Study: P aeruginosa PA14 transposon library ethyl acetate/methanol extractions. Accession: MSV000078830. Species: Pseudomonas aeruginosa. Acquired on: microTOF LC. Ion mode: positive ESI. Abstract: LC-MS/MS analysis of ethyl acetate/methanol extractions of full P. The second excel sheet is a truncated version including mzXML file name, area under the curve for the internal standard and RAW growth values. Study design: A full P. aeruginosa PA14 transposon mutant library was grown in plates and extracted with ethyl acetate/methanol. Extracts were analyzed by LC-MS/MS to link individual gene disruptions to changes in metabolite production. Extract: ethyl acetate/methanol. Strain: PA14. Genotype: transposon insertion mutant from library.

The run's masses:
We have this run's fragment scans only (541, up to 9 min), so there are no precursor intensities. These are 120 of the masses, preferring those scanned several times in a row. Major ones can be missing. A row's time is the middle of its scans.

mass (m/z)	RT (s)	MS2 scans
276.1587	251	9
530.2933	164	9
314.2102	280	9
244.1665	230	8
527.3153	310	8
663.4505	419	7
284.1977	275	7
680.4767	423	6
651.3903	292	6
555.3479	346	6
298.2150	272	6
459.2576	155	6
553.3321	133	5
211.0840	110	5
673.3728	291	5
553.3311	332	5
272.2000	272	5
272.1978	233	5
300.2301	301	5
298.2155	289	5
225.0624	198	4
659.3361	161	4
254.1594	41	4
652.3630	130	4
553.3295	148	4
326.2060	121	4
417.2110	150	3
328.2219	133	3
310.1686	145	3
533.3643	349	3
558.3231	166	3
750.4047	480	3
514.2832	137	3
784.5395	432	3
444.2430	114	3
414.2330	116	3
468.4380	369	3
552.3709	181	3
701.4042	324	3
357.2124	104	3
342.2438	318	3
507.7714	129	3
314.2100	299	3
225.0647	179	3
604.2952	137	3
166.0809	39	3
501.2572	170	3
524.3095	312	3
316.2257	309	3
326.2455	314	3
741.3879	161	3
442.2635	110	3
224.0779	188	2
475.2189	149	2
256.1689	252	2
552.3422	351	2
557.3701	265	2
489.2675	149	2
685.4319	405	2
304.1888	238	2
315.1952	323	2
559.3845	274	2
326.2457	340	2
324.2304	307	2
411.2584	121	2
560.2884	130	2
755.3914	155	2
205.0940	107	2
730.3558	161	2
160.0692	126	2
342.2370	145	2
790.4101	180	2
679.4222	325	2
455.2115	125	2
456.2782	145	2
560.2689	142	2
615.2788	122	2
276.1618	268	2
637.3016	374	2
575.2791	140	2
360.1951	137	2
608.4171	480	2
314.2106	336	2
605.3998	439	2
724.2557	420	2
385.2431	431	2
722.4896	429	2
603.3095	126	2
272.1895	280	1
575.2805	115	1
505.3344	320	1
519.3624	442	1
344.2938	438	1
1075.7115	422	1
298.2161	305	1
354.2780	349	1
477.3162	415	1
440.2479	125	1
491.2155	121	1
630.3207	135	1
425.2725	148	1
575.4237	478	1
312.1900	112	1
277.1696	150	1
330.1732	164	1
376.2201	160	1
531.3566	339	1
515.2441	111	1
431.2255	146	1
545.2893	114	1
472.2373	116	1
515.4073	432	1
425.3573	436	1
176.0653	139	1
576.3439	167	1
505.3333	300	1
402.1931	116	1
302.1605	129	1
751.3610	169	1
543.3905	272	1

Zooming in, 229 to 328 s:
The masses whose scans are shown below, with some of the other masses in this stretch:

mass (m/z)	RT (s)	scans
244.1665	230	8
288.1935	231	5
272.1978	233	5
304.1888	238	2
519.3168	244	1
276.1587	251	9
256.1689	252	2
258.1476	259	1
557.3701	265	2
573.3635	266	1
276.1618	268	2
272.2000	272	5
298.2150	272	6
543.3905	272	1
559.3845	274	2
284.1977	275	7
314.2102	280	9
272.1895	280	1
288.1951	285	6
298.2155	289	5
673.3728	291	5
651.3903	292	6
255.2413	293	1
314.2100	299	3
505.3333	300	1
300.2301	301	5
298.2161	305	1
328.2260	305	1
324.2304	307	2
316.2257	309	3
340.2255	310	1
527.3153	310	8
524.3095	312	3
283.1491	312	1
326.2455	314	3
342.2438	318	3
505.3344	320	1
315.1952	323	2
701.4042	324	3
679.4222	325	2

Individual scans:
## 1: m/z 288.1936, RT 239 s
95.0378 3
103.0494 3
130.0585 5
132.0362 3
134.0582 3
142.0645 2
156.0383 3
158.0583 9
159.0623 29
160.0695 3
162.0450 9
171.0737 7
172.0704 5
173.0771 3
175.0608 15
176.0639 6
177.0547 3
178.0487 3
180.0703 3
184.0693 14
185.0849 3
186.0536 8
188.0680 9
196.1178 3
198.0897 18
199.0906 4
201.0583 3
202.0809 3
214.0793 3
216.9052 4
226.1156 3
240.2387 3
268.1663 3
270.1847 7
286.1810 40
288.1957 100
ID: Ion formula probably C18H26NO2+.

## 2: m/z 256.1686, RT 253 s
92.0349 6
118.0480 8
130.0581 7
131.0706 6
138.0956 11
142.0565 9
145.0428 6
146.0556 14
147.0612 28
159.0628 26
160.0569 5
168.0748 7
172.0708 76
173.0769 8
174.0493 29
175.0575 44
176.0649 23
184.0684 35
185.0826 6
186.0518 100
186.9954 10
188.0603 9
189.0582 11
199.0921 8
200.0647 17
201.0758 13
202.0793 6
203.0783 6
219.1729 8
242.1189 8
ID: Ion formula probably C17H22NO+. This scan alone may not settle the call. Some main peaks are unassigned, so the spectrum may be mixed.

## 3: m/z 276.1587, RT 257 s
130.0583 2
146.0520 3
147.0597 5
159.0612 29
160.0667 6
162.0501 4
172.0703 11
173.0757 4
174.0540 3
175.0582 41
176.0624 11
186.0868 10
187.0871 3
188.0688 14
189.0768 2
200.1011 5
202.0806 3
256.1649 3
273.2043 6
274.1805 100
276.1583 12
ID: Ion formula probably C16H22NO3+. Some main peaks are unassigned, so the spectrum may be mixed.

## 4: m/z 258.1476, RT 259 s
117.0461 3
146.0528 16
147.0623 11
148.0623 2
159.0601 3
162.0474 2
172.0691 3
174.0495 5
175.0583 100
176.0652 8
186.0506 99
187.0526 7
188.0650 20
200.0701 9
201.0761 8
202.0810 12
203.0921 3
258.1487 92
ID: Ion formula probably C16H20NO2+. Some main peaks are unassigned, so the spectrum may be mixed.

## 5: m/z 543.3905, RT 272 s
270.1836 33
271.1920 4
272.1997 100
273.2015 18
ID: Ion formula probably C36H51N2O2+. (p = 0.76).
Annotated peaks: 270.1836: C18H24NO+; 272.1997: C18H26NO+

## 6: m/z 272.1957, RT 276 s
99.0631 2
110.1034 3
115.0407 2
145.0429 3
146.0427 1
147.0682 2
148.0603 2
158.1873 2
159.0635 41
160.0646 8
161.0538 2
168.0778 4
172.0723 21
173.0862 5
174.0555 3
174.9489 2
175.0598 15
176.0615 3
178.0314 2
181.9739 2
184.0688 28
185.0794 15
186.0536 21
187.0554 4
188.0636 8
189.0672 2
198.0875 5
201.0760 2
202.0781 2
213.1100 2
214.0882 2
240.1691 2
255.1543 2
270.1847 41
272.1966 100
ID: Likely magnesium adduct ion: MgC13H27N3Na+. (p = 0.73)

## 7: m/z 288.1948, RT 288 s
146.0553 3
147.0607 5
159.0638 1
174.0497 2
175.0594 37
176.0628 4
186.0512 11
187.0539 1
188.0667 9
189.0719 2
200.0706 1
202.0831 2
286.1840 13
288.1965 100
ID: Ion formula probably C18H26NO2+. This scan alone may not settle the call.

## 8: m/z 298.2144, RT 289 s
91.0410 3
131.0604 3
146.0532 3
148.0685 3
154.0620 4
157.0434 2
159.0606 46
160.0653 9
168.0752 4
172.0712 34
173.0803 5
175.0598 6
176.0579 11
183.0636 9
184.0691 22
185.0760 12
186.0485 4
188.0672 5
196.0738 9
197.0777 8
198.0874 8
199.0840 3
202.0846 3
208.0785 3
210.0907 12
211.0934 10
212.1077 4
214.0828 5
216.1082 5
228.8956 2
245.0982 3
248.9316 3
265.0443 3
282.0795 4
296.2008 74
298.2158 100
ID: Ion formula probably C20H28NO+.

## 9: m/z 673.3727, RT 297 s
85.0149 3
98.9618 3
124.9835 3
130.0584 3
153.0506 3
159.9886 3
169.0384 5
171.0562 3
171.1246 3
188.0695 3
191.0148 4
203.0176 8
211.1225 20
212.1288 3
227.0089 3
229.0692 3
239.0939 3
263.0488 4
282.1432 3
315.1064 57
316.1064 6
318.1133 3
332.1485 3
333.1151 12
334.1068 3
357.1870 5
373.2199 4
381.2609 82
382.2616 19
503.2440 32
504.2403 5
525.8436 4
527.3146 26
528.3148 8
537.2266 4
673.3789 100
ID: Ion formula probably C32H58NaO13+. (p = 0.58).
Annotated peaks: 527.3146: C26H48NaO9+; 673.3789: precursor
Structure candidates for C32H58O13 [M+Na]+, most likely first: Rha-Rha-C10-C10, CCCCCCCC(CC(=O)O)OC(=O)CC(CCCCCCC)OC1OC(C)C(O)C(O)C1OC1OC(C)C(O)C(O)C1O (0.38); CCCCCCCC(CC(=O)O)OC(=O)CC(CCCCCCC)OC1OC(C)C(O)C(OC2OC(C)C(O)C(O)C2O)C1O (0.05); something else (0.57)

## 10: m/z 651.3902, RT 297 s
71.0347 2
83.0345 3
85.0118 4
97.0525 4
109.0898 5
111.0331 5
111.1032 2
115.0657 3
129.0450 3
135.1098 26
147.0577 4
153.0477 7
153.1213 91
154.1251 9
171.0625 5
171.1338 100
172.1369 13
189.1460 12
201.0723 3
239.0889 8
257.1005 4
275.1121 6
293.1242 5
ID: Ion formula probably C32H59O13+. This scan alone may not settle the call. Some main peaks are unassigned, so the spectrum may be mixed.

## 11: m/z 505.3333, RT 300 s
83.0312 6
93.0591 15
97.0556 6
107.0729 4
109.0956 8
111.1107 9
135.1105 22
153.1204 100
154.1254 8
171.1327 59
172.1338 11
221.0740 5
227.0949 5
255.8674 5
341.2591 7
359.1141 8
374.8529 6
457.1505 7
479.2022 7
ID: Ion formula probably C26H49O9+. This scan alone may not settle the call. Some main peaks are unassigned, so the spectrum may be mixed.

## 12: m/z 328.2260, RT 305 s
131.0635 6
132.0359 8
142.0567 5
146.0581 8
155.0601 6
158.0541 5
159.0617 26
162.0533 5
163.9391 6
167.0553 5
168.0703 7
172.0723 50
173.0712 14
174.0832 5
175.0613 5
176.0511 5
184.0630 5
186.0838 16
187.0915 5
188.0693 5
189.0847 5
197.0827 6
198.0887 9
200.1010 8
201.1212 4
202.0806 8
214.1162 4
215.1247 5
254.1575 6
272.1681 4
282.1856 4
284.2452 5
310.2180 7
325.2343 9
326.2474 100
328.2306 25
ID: Ion formula probably C21H30NO2+. This scan alone may not settle the call. Some main peaks are unassigned, so the spectrum may be mixed.

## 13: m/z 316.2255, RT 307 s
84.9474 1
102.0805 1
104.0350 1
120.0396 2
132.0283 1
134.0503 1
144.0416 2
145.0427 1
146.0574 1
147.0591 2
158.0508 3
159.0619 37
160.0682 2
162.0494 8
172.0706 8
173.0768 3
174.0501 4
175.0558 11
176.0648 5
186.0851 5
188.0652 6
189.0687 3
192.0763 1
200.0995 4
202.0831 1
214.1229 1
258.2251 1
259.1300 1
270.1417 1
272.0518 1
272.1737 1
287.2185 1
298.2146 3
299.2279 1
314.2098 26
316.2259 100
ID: Ion formula probably C20H30NO2+. This scan alone may not settle the call.

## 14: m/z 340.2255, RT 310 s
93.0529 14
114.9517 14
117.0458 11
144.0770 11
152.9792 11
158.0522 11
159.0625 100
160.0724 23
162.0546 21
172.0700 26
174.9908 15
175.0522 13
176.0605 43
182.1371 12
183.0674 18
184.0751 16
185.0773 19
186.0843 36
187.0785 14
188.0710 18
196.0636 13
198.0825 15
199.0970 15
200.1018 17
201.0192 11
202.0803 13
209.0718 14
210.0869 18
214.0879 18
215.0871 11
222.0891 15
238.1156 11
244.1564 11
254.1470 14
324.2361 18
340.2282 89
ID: Ion formula probably C22H30NO2+. This scan alone may not settle the call. Some main peaks are unassigned, so the spectrum may be mixed.

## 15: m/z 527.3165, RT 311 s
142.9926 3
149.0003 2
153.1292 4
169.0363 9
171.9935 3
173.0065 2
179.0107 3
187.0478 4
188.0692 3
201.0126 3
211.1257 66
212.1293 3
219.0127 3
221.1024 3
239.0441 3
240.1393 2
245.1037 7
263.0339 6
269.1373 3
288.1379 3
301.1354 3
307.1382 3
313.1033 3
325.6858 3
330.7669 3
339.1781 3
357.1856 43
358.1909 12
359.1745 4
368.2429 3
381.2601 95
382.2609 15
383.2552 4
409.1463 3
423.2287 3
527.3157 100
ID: [M+Na]+ of C26H48O9; probably Rha-C10-C10, CCCCCCCC(CC(=O)O)OC(=O)CC(CCCCCCC)OC1OC(C)C(O)C(O)C1O or a near isomer. (p = 0.77).
Annotated peaks: 245.1037: C11H17O6+; 357.1856: C16H30NaO7+; 381.2601: C20H38NaO5+; 527.3157: precursor

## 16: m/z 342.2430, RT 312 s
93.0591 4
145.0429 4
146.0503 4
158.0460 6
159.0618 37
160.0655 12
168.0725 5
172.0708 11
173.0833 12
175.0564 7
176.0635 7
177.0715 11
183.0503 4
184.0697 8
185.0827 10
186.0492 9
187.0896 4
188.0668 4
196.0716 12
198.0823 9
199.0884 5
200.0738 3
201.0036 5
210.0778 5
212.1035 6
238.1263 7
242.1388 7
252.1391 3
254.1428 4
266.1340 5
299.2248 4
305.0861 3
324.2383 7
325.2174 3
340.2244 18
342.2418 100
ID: Ion formula probably C22H32NO2+. This scan alone may not settle the call.

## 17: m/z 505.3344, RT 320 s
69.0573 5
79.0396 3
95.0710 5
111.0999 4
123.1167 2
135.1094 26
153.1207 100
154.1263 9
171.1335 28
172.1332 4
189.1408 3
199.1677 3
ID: Ion formula probably C26H49O9+. This scan alone may not settle the call. Some main peaks are unassigned, so the spectrum may be mixed.

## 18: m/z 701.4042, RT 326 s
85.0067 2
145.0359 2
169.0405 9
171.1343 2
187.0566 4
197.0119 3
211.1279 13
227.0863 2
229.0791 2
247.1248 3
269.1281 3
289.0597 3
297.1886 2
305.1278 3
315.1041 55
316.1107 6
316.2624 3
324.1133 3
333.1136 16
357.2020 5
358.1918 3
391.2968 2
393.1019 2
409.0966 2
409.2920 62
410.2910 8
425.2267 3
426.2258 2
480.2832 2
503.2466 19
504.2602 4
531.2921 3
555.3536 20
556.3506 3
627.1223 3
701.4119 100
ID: Tentatively CCCCCCCCCC(CC(=O)O)OC(=O)CC(CCCCCCC)OC1OC(C)C(O)C(O)C1OC1OC(C)C(O)C(O)C1O or a related isomer (C34H62O13, [M+Na]+). (p = 0.52).
Annotated peaks: 187.0566: C6H12NaO5+; 701.4119: precursor
Structure candidates for C34H62O13 [M+Na]+, most likely first: CCCCCCCCCC(CC(=O)O)OC(=O)CC(CCCCCCC)OC1OC(C)C(O)C(O)C1OC1OC(C)C(O)C(O)C1O (0.38); something else (0.62)

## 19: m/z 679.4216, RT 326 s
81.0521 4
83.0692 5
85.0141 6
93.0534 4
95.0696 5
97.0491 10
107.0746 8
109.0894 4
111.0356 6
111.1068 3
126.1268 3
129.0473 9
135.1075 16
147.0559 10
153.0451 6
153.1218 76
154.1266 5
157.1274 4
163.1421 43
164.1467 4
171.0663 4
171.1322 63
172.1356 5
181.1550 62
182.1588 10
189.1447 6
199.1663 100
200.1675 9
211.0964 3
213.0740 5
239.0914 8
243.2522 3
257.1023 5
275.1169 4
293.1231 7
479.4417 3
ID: Appears at about the same time as scan 18, and together they fit one molecule, C34H62O13, as [M+Na]+ there and [M+H]+ here. So this ion is probably C34H63O13+.

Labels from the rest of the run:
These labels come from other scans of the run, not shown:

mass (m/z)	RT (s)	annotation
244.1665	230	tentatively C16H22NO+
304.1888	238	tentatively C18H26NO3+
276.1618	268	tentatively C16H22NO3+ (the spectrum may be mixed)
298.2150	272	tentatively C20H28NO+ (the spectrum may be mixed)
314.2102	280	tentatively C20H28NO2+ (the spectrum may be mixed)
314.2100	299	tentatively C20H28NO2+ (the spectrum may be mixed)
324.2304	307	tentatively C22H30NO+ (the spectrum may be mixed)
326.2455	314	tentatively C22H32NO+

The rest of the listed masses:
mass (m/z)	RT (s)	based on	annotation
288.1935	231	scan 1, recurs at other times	tentatively C18H26NO2+ (perhaps background, or a peak's tail)
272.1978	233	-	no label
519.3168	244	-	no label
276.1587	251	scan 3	tentatively C16H22NO3+ (the spectrum may be mixed)
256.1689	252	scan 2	tentatively C17H22NO+ (the spectrum may be mixed)
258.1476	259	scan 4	tentatively C16H20NO2+ (the spectrum may be mixed)
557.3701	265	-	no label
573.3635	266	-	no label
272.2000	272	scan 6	probably a magnesium adduct ion
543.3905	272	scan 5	tentatively C36H51N2O2+
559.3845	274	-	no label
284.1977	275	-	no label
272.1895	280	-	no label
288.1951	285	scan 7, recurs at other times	tentatively C18H26NO2+ (perhaps background, or a peak's tail)
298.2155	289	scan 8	tentatively C20H28NO+
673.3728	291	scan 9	tentatively C32H58NaO13+
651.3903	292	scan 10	tentatively C32H59O13+ (the spectrum may be mixed)
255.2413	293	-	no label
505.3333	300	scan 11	tentatively C26H49O9+ (the spectrum may be mixed)
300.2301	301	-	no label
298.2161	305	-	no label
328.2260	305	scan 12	tentatively C21H30NO2+ (the spectrum may be mixed)
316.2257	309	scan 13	tentatively C20H30NO2+
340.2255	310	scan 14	tentatively C22H30NO2+ (the spectrum may be mixed)
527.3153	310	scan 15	likely Rha-C10-C10 or an isomer, C26H48O9 [M+Na]+
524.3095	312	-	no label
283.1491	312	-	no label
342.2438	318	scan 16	tentatively C22H32NO2+
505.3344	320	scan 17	tentatively C26H49O9+ (the spectrum may be mixed)
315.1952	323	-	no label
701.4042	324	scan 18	tentatively CCCCCCCCCC(CC(=O)O)OC(=O)CC(CCCCCCC)OC1OC(C)C(O)C(O)C1OC1OC(C)C(O)C(O)C1O or an isomer, C34H62O13 [M+Na]+
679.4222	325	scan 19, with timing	probably [M+H]+ of the molecule that gives 701.4042 (C34H62O13)

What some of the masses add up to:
- At 324 s, 2 masses probably come from one molecule, tentatively CCCCCCCCCC(CC(=O)O)OC(=O)CC(CCCCCCC)OC1OC(C)C(O)C(O)C1OC1OC(C)C(O)C(O)C1O or an isomer (C34H62O13): 701.4042 [M+Na]+ and 679.4222 [M+H]+.